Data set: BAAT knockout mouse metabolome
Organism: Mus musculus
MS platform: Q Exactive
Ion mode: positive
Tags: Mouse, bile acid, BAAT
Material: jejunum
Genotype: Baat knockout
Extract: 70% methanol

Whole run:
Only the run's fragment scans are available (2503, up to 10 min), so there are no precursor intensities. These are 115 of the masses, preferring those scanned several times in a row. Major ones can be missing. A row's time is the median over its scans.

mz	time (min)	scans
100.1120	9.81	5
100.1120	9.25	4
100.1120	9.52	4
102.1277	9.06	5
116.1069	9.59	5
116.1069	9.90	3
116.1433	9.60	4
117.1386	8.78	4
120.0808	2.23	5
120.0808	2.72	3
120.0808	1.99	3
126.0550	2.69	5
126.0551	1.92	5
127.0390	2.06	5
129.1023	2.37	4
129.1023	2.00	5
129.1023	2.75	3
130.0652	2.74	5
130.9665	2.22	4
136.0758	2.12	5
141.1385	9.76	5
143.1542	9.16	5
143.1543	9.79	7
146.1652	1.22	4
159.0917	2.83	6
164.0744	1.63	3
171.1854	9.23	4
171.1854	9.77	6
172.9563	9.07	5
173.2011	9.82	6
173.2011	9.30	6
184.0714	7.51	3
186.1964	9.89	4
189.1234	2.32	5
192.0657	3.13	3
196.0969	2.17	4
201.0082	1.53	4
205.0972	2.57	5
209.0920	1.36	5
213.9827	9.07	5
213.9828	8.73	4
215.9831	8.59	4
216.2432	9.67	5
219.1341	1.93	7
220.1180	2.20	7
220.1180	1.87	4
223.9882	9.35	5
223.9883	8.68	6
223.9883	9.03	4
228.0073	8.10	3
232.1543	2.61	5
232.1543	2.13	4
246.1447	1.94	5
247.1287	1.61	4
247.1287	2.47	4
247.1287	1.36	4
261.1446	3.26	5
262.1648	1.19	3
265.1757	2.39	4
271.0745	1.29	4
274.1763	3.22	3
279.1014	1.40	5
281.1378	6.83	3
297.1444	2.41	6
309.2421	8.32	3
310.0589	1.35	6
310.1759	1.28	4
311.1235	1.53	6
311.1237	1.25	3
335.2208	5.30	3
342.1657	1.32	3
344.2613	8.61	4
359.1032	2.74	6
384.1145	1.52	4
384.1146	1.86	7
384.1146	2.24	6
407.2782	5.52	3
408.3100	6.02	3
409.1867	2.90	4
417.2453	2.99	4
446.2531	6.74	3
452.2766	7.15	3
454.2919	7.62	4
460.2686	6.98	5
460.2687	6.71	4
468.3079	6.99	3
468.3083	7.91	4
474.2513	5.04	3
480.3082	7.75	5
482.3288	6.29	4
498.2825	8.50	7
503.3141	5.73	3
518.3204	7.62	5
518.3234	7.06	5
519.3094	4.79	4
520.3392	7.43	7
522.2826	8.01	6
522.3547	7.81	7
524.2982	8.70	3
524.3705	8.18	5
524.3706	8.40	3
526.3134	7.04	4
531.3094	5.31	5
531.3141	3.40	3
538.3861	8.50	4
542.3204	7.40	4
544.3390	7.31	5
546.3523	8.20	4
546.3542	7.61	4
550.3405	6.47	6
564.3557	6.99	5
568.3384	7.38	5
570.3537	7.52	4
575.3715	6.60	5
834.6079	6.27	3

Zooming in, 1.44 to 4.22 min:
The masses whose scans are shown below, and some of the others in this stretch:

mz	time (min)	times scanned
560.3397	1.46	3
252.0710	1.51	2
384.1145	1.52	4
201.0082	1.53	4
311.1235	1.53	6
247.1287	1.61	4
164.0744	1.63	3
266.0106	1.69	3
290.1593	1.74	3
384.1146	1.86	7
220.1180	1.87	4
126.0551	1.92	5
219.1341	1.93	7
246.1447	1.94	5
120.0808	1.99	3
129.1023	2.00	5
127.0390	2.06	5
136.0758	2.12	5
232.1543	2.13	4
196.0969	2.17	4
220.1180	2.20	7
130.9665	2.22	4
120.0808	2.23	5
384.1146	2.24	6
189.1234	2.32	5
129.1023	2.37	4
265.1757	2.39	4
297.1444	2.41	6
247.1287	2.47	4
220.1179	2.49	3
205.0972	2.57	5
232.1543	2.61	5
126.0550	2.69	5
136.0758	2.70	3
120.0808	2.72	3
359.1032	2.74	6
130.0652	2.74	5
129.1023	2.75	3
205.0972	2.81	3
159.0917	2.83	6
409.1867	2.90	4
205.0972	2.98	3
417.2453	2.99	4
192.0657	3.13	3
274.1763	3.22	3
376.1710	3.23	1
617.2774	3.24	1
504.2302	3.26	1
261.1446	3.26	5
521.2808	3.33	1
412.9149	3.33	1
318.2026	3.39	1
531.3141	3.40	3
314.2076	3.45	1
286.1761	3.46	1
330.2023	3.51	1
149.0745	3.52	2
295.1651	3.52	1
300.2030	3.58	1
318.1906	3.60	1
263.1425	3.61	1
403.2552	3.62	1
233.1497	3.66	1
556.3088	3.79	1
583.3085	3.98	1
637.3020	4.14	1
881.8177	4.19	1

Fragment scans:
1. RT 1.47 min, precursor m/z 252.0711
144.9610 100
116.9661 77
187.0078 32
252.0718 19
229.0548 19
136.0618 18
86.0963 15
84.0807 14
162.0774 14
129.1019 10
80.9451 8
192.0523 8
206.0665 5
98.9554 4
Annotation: Tentative composition C9H10N5O4+. This scan alone may not settle the call. Much of the strong signal is not assigned to this ion.

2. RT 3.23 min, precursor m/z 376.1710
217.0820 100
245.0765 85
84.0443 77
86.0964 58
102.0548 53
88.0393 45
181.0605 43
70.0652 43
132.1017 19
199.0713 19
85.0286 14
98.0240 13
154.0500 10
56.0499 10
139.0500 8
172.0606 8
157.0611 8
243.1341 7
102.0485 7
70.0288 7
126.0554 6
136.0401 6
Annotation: Likely formula C15H25N3O8 ([M+H]+, ion C15H26N3O8+). (p = 0.97). Likely class: Polypeptides.
Peak assignments: 245.0765 C9H13N2O6+; 243.1341 C11H19N2O4+; 217.0820 C8H13N2O5+; 199.0713 C8H11N2O4+; 181.0605 C8H9N2O3+; 172.0606 C7H10NO4+; 157.0611 C6H9N2O3+; 154.0500 C7H8NO3+; 139.0500 C6H7N2O2+; 136.0401 C7H6NO2+; 132.1017 C6H14NO2+; 126.0554 C6H8NO2+; 102.0548 C4H8NO2+; 98.0240 C4H4NO2+; 88.0393 C3H6NO2+; 86.0964 C5H12N+; 85.0286 C4H5O2+; 84.0443 C4H6NO+; 70.0652 C4H8N+; 70.0288 C3H4NO+; 56.0499 C3H6N+
Candidates for C15H25N3O8 [M+H]+, with the chance of each: Asp-Glu-Leu, CC(C)CC(NC(=O)C(CCC(=O)O)NC(=O)C(N)CC(=O)O)C(=O)O (0.10); Asp-Glu-Ile, CCC(C)C(NC(=O)C(CCC(=O)O)NC(=O)C(N)CC(=O)O)C(=O)O (0.07); Glu-Asp-Ile, CCC(C)C(NC(=O)C(CC(=O)O)NC(=O)C(N)CCC(=O)O)C(=O)O (0.04); none of these (0.79)

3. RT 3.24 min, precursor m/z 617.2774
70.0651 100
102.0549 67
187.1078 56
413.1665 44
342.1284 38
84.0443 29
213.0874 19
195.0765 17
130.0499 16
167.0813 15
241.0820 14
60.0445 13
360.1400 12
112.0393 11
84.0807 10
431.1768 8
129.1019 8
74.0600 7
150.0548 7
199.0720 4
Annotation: Likely formula C25H40N6O12 ([M+H]+, ion C25H41N6O12+). (p = 0.96). Likely class: Polypeptides.
Peak assignments: 431.1768 C17H27N4O9+; 360.1400 C14H22N3O8+; 342.1284 C14H20N3O7+; 195.0765 C9H11N2O3+; 187.1078 C8H15N2O3+; 167.0813 C8H11N2O2+; 150.0548 C8H8NO2+; 130.0499 C5H8NO3+; 129.1019 C6H13N2O+; 112.0393 C5H6NO2+; 102.0549 C4H8NO2+; 84.0807 C5H10N+; 84.0443 C4H6NO+; 74.0600 C3H8NO+; 70.0651 C4H8N+; 60.0445 C2H6NO+
Candidates for C25H40N6O12 [M+H]+, with the chance of each: CC(=O)NC(CO)C(=O)NC(CCC(=O)O)C(=O)NC(C(=O)NC(C)C(=O)N1CCCC1C(=O)NC(C)C(=O)O)C(C)O (in silico) (0.12); none of these (0.88)

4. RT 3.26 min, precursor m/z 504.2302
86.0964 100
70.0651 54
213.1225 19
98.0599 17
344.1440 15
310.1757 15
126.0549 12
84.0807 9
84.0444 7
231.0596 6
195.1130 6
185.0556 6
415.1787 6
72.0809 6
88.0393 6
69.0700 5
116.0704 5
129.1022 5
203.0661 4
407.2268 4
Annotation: Likely formula C20H33N5O10 ([M+H]+, ion C20H34N5O10+). (p = 0.92).
Peak assignments: 344.1440 C14H22N3O7+; 310.1757 C15H24N3O4+; 213.1225 C10H17N2O3+; 203.0661 C7H11N2O5+; 195.1130 C10H15N2O2+; 185.0556 C7H9N2O4+; 129.1022 C6H13N2O+; 126.0549 C6H8NO2+; 116.0704 C5H10NO2+; 98.0599 C5H8NO+; 88.0393 C3H6NO2+; 86.0964 C5H12N+; 84.0807 C5H10N+; 84.0444 C4H6NO+; 72.0809 C4H10N+; 70.0651 C4H8N+; 69.0700 C5H9+

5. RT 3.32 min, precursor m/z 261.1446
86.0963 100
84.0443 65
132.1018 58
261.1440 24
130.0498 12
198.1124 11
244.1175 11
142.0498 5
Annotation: Level 2: gamma-Glutamylleucine | C11H20N2O5 | [M+H]+ | C(C)(C)CC(NC(=O)CCC(N)C(=O)O)C(=O)O Isomers are not excluded. (Organic acids and derivatives > Carboxylic acids and derivatives).
Peak assignments: 261.1440 precursor; 244.1175 C11H18NO5+ (NH3 lost); 198.1124 C10H16NO3+ (CH5NO2 lost); 142.0498 C6H8NO3+; 132.1018 C6H14NO2+; 130.0498 C5H8NO3+; 86.0963 C5H12N+; 84.0443 C4H6NO+

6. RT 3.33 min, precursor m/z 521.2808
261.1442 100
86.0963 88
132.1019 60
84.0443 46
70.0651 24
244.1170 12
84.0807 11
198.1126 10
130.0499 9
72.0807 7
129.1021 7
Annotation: Elutes with scan 5, and the two masses fit one molecule, C11H20N2O5, as [M+H]+ there and [2M+H]+ here. That would make the ion C22H41N4O10+.
Peak assignments: 261.1442 C11H21N2O5+; 244.1170 C11H18NO5+; 198.1126 C10H16NO3+; 132.1019 C6H14NO2+; 130.0499 C5H8NO3+; 129.1021 C6H13N2O+; 86.0963 C5H12N+; 84.0807 C5H10N+; 84.0443 C4H6NO+; 72.0807 C4H10N+; 70.0651 C4H8N+

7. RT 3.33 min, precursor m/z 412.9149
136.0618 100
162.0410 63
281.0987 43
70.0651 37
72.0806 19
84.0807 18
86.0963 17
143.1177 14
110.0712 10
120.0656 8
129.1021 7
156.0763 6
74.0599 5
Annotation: Low-mass fragments fit 162.0410 C6H4N5O+, 156.0763 C6H10N3O2+, 143.1177 C7H15N2O+, 136.0618 C5H6N5+, 129.1021 C6H13N2O+, 120.0656 C4H10NO3+, 110.0712 C5H8N3+, 86.0963 C5H12N+, 84.0807 C5H10N+, 72.0806 C4H10N+, 70.0651 C4H8N+. Possible markers: 136.0618 (protonated adenine), 86.0963 (leucine or isoleucine immonium), 84.0807 (lysine or pipecolate immonium). Formula: undetermined. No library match.

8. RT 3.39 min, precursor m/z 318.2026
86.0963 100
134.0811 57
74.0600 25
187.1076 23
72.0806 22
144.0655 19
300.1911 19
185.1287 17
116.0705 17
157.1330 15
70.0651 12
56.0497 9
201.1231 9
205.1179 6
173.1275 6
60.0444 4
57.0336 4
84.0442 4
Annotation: Likely formula C14H27N3O5 ([M+H]+, ion C14H28N3O5+). (p = 0.96).
Peak assignments: 300.1911 C14H26N3O4+ (H2O lost); 205.1179 C8H17N2O4+; 201.1231 C9H17N2O3+; 187.1076 C8H15N2O3+; 185.1287 C9H17N2O2+; 173.1275 C8H17N2O2+; 157.1330 C8H17N2O+; 144.0655 C6H10NO3+; 134.0811 C5H12NO3+; 116.0705 C5H10NO2+; 86.0963 C5H12N+; 84.0442 C4H6NO+; 74.0600 C3H8NO+; 72.0806 C4H10N+; 70.0651 C4H8N+; 60.0444 C2H6NO+; 57.0336 C3H5O+; 56.0497 C3H6N+
Candidates for C14H27N3O5 [M+H]+, with the chance of each: COC(=O)C(NC(=O)C(C)NC(=O)C(N)CC(C)C)C(C)O (in silico) (0.11); none of these (0.89)

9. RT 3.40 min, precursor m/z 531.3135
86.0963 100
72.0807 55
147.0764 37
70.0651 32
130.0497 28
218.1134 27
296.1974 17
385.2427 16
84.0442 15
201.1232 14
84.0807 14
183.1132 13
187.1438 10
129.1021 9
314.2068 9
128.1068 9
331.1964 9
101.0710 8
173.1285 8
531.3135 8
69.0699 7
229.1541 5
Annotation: Likely formula C23H42N6O8 ([M+H]+, ion C23H43N6O8+). (p = 0.95). Likely class: Carboxylic acids and derivatives.
Peak assignments: 531.3135 precursor; 385.2427 C18H33N4O5+; 331.1964 C14H27N4O5+; 314.2068 C15H28N3O4+; 296.1974 C15H26N3O3+; 229.1541 C11H21N2O3+; 218.1134 C8H16N3O4+; 201.1232 C9H17N2O3+; 187.1438 C9H19N2O2+; 183.1132 C9H15N2O2+; 173.1285 C8H17N2O2+; 147.0764 C5H11N2O3+; 130.0497 C5H8NO3+; 129.1021 C6H13N2O+; 128.1068 C7H14NO+; 101.0710 C4H9N2O+; 86.0963 C5H12N+; 84.0807 C5H10N+; 84.0442 C4H6NO+; 72.0807 C4H10N+; 70.0651 C4H8N+; 69.0699 C5H9+

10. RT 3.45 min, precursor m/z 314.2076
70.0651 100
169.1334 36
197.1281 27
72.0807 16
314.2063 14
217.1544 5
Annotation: Likely formula C15H27N3O4 ([M+H]+, ion C15H28N3O4+). (p = 0.96).
Peak assignments: 314.2063 precursor; 217.1544 C10H21N2O3+ (C5H7NO lost); 197.1281 C10H17N2O2+; 169.1334 C9H17N2O+; 72.0807 C4H10N+; 70.0651 C4H8N+
Candidates for C15H27N3O4 [M+H]+, with the chance of each: Val-Pro-Val, CC(C)C(N)C(=O)N1CCCC1C(=O)NC(C(=O)O)C(C)C (0.22); Pro-Val-Val, CC(C)C(NC(=O)C(NC(=O)C1CCCN1)C(C)C)C(=O)O (0.08); Val-Val-Pro, CC(C)C(N)C(=O)NC(C(=O)N1CCCC1C(=O)O)C(C)C (0.06); none of these (0.64)

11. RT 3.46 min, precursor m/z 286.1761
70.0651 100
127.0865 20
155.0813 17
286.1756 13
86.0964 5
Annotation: Likely formula C13H23N3O4 ([M+H]+, ion C13H24N3O4+). (p = 0.99).
Peak assignments: 286.1756 precursor; 155.0813 C7H11N2O2+; 127.0865 C6H11N2O+; 86.0964 C5H12N+; 70.0651 C4H8N+
Candidates for C13H23N3O4 [M+H]+, with the chance of each: Gly-Pro-Ile, CCC(C)C(NC(=O)C1CCCN1C(=O)CN)C(=O)O (0.16); Gly-Pro-Leu, CC(C)CC(NC(=O)C1CCCN1C(=O)CN)C(=O)O (0.10); none of these (0.74)

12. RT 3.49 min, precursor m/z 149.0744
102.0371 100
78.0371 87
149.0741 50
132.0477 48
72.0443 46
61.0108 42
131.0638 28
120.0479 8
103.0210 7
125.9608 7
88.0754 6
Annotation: Composition C5H13N2OS+; not identified further. (p = 1.00). Likely class: Carboxylic acids and derivatives.
Peak assignments: 149.0741 precursor; 132.0477 C5H10NOS+ (NH3 lost); 131.0638 C5H11N2S+ (H2O lost); 120.0479 C4H10NOS+ (CH3N lost); 103.0210 C4H7OS+ (CH6N2 lost); 102.0371 C4H8NS+ (CH5NO lost); 88.0754 C4H10NO+ (CH3NS lost); 78.0371 C2H8NS+ (C3H5NO lost); 72.0443 C3H6NO+ (C2H7NS lost); 61.0108 C2H5S+ (C3H8N2O lost)

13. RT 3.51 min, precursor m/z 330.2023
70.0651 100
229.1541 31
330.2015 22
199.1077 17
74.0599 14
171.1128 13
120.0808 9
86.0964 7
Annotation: Likely formula C15H27N3O5 ([M+H]+, ion C15H28N3O5+). (p = 0.98).
Peak assignments: 330.2015 precursor; 229.1541 C11H21N2O3+; 199.1077 C9H15N2O3+; 171.1128 C8H15N2O2+; 120.0808 C8H10N+; 86.0964 C5H12N+; 74.0599 C3H8NO+; 70.0651 C4H8N+
Candidates for C15H27N3O5 [M+H]+, with the chance of each: Thr-Pro-Ile, CCC(C)C(NC(=O)C1CCCN1C(=O)C(N)C(C)O)C(=O)O (0.50); Thr-Pro-Leu, CC(C)CC(NC(=O)C1CCCN1C(=O)C(N)C(C)O)C(=O)O (0.09); none of these (0.41)

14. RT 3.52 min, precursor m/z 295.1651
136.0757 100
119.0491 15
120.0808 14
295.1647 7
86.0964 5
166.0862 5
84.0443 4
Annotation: C15H22N2O4, seen as [M+H]+. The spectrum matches H-Tyr-Leu-OH, CC(C)CC(NC(=O)C(N)Cc1ccc(O)cc1)C(=O)O (MSI level 2). Could also be H-Tyr-Ile-OH (CCC(C)C(NC(=O)C(N)Cc1ccc(O)cc1)C(=O)O). Compound class: Organic acids and derivatives > Carboxylic acids and derivatives.
Peak assignments: 295.1647 precursor; 166.0862 C9H12NO2+; 136.0757 C8H10NO+; 120.0808 C8H10N+; 119.0491 C8H7O+; 86.0964 C5H12N+; 84.0443 C4H6NO+

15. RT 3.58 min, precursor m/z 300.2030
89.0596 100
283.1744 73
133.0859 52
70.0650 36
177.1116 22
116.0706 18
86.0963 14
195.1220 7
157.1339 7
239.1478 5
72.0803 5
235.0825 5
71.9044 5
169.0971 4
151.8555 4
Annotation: Composition C12H30NO7+; not identified further. (p = 1.00). Likely class: Organooxygen compounds.
Peak assignments: 283.1744 C12H27O7+ (NH3 lost); 239.1478 C10H23O6+ (C2H7NO lost); 195.1220 C8H19O5+; 133.0859 C6H13O3+; 89.0596 C4H9O2+

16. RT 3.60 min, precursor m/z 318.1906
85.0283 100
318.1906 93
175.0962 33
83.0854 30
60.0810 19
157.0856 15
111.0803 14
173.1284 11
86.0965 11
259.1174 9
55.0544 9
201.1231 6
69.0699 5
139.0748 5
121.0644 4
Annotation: Level 3: CAR 8:1;O2 | C15H27NO6 | [M+H]+.
Peak assignments: 318.1906 precursor; 259.1174 C12H19O6+ (C3H9N lost); 175.0962 C8H15O4+; 157.0856 C8H13O3+; 139.0748 C8H11O2+; 121.0644 C8H9O+; 111.0803 C7H11O+; 86.0965 C5H12N+; 85.0283 C4H5O2+; 83.0854 C6H11+; 69.0699 C5H9+; 60.0810 C3H10N+; 55.0544 C4H7+

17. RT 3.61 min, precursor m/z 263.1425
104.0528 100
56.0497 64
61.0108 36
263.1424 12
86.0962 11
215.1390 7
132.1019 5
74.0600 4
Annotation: Likely formula C11H22N2O3S ([M+H]+, ion C11H23N2O3S+). (p = 1.00). Likely class: Carboxylic acids and derivatives.
Peak assignments: 263.1424 precursor; 215.1390 C10H19N2O3+ (CH4S lost); 132.1019 C6H14NO2+; 104.0528 C4H10NS+; 86.0962 C5H12N+; 74.0600 C3H8NO+; 61.0108 C2H5S+; 56.0497 C3H6N+
Candidates for C11H22N2O3S [M+H]+, with the chance of each: methionylisoleucine, CCC(C)C(NC(=O)C(N)CCSC)C(=O)O (0.42); Met-Leu, CSCCC(N)C(=O)NC(CC(C)C)C(=O)O (0.17); none of these (0.41)

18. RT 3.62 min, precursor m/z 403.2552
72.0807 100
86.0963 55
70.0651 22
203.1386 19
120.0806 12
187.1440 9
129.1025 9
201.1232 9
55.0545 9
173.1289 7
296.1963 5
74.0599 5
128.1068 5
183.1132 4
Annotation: Likely formula C18H34N4O6 ([M+H]+, ion C18H35N4O6+). (p = 0.96). Likely class: Polypeptides.
Peak assignments: 296.1963 C15H26N3O3+; 203.1386 C9H19N2O3+; 201.1232 C9H17N2O3+; 187.1440 C9H19N2O2+; 183.1132 C9H15N2O2+; 173.1289 C8H17N2O2+; 129.1025 C6H13N2O+; 128.1068 C7H14NO+; 120.0806 C8H10N+; 86.0963 C5H12N+; 74.0599 C3H8NO+; 72.0807 C4H10N+; 70.0651 C4H8N+; 55.0545 C4H7+

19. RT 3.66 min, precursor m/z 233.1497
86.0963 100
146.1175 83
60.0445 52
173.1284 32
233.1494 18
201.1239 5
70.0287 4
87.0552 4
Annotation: Likely formula C10H20N2O4 ([M+H]+, ion C10H21N2O4+). (p = 1.00). Likely class: Carboxylic acids and derivatives.
Peak assignments: 233.1494 precursor; 201.1239 C9H17N2O3+ (CH4O lost); 173.1284 C8H17N2O2+ (C2H4O2 lost); 146.1175 C7H16NO2+ (C3H5NO2 lost); 87.0552 C3H7N2O+; 86.0963 C5H12N+; 70.0287 C3H4NO+; 60.0445 C2H6NO+
Candidates for C10H20N2O4 [M+H]+, with the chance of each: CCC(C)C(NC(=O)C(N)CO)C(=O)OC (in silico) (0.12); none of these (0.88)

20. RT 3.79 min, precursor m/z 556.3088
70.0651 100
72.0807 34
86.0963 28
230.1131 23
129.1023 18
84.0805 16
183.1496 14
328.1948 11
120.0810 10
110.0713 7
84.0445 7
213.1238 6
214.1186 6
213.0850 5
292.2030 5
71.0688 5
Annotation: Likely formula C24H41N7O8 ([M+H]+, ion C24H42N7O8+). (p = 0.91). Likely class: Polypeptides. This scan alone may not settle the call.
Peak assignments: 230.1131 C9H16N3O4+; 214.1186 C9H16N3O3+; 213.1238 C10H17N2O3+; 183.1496 C10H19N2O+; 129.1023 C6H13N2O+; 120.0810 C8H10N+; 110.0713 C5H8N3+; 86.0963 C5H12N+; 84.0805 C5H10N+; 84.0445 C4H6NO+; 72.0807 C4H10N+; 70.0651 C4H8N+

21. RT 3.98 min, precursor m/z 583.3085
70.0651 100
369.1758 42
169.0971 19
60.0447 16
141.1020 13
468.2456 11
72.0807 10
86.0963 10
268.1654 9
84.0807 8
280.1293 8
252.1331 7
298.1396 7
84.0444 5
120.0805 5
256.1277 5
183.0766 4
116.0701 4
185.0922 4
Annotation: Low-mass fragments fit 169.0971 C8H13N2O2+, 141.1020 C7H13N2O+, 86.0963 C5H12N+, 84.0807 C5H10N+, 84.0444 C4H6NO+, 72.0807 C4H10N+, 70.0651 C4H8N+, 60.0447 C2H6NO+. Possible markers: 70.0651 (proline immonium). Ranked ion formulas (unconfirmed): C26H43N6O9+ 0.14. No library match.

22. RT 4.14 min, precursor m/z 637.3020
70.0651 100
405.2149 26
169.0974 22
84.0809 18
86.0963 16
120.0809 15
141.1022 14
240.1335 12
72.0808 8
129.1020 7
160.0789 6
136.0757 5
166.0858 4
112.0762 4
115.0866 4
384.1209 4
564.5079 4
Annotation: Low-mass fragments fit 141.1022 C7H13N2O+, 136.0757 C8H10NO+, 120.0809 C8H10N+, 86.0963 C5H12N+, 84.0809 C5H10N+, 72.0808 C4H10N+, 70.0651 C4H8N+. Possible markers: 86.0963 (leucine or isoleucine immonium), 84.0809 (lysine or pipecolate immonium), 70.0651 (proline immonium). Formula: undetermined. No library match.

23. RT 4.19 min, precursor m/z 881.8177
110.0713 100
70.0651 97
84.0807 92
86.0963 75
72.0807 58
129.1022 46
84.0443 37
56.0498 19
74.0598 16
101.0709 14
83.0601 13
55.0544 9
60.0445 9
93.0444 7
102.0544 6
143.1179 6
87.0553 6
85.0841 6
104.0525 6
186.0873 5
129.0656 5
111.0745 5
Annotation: Low-mass fragments fit 143.1179 C7H15N2O+, 129.1022 C6H13N2O+, 129.0656 C5H9N2O2+, 110.0713 C5H8N3+, 102.0544 C4H8NO2+, 101.0709 C4H9N2O+, 93.0444 C5H5N2+, 87.0553 C3H7N2O+, 86.0963 C5H12N+, 84.0807 C5H10N+, 84.0443 C4H6NO+, 83.0601 C4H7N2+, 74.0598 C3H8NO+, 72.0807 C4H10N+, 70.0651 C4H8N+, 60.0445 C2H6NO+, 56.0498 C3H6N+, 55.0544 C4H7+. Possible markers: 110.0713 (histidine immonium), 86.0963 (leucine or isoleucine immonium), 84.0807 (lysine or pipecolate immonium). Formula: undetermined. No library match.

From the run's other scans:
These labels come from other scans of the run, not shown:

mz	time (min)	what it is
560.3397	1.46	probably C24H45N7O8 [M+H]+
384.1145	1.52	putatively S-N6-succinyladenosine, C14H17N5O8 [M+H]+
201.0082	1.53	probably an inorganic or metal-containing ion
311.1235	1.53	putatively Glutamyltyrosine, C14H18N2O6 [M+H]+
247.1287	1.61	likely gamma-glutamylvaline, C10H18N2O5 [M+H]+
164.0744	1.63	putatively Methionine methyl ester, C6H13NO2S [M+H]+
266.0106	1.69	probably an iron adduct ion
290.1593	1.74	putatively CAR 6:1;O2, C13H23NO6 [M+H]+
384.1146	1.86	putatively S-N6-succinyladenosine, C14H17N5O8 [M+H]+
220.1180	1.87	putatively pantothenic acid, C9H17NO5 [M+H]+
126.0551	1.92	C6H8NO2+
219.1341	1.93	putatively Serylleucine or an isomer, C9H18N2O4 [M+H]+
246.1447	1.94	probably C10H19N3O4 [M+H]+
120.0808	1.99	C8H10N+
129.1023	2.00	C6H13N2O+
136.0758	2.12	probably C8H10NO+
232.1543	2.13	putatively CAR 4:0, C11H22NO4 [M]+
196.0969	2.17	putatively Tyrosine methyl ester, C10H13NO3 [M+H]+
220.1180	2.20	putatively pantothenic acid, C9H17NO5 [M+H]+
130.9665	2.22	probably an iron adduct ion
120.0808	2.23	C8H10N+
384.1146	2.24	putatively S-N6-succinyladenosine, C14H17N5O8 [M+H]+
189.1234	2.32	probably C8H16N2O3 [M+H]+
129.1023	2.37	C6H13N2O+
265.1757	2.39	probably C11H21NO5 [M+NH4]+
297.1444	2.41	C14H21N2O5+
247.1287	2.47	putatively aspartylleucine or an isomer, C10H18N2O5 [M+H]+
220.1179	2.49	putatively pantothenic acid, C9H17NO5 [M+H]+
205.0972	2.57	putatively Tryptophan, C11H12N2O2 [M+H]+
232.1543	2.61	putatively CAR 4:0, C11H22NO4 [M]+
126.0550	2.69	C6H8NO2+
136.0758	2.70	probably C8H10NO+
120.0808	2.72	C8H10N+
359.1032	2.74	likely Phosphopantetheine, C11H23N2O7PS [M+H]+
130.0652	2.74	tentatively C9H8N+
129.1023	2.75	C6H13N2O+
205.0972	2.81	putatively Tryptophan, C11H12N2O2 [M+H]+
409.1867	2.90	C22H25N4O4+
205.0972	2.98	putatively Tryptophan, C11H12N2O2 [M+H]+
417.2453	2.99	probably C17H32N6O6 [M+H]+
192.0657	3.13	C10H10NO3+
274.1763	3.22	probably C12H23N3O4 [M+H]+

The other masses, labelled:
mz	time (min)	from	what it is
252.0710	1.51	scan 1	tentatively C9H10N5O4+ (the spectrum may be mixed)
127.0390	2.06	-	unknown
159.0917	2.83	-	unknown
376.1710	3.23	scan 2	probably C15H25N3O8 [M+H]+
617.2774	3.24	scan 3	probably C25H40N6O12 [M+H]+
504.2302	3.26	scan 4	probably C20H33N5O10 [M+H]+
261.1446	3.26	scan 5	putatively gamma-Glutamylleucine or an isomer, C11H20N2O5 [M+H]+
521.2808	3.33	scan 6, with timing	probably [2M+H]+ of the molecule that gives 261.1446 (putatively gamma-Glutamylleucine or an isomer)
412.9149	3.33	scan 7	unknown
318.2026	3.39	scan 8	probably C14H27N3O5 [M+H]+
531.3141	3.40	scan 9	probably C23H42N6O8 [M+H]+
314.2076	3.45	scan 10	probably C15H27N3O4 [M+H]+
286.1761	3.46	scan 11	probably C13H23N3O4 [M+H]+
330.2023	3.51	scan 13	probably C15H27N3O5 [M+H]+
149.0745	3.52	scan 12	C5H13N2OS+
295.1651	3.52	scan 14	putatively H-Tyr-Leu-OH or an isomer, C15H22N2O4 [M+H]+
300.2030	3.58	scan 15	C12H30NO7+
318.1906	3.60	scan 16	CAR 8:1;O2, C15H27NO6 [M+H]+
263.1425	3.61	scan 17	probably C11H22N2O3S [M+H]+
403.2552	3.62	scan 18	probably C18H34N4O6 [M+H]+
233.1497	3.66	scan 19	probably C10H20N2O4 [M+H]+
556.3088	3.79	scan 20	probably C24H41N7O8 [M+H]+
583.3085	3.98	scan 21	unknown
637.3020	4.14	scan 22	unknown
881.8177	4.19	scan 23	unknown

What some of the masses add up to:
- At 3.26 min, 2 masses probably come from one molecule, putatively gamma-Glutamylleucine or an isomer (C11H20N2O5): 261.1446 [M+H]+ and 521.2808 [2M+H]+.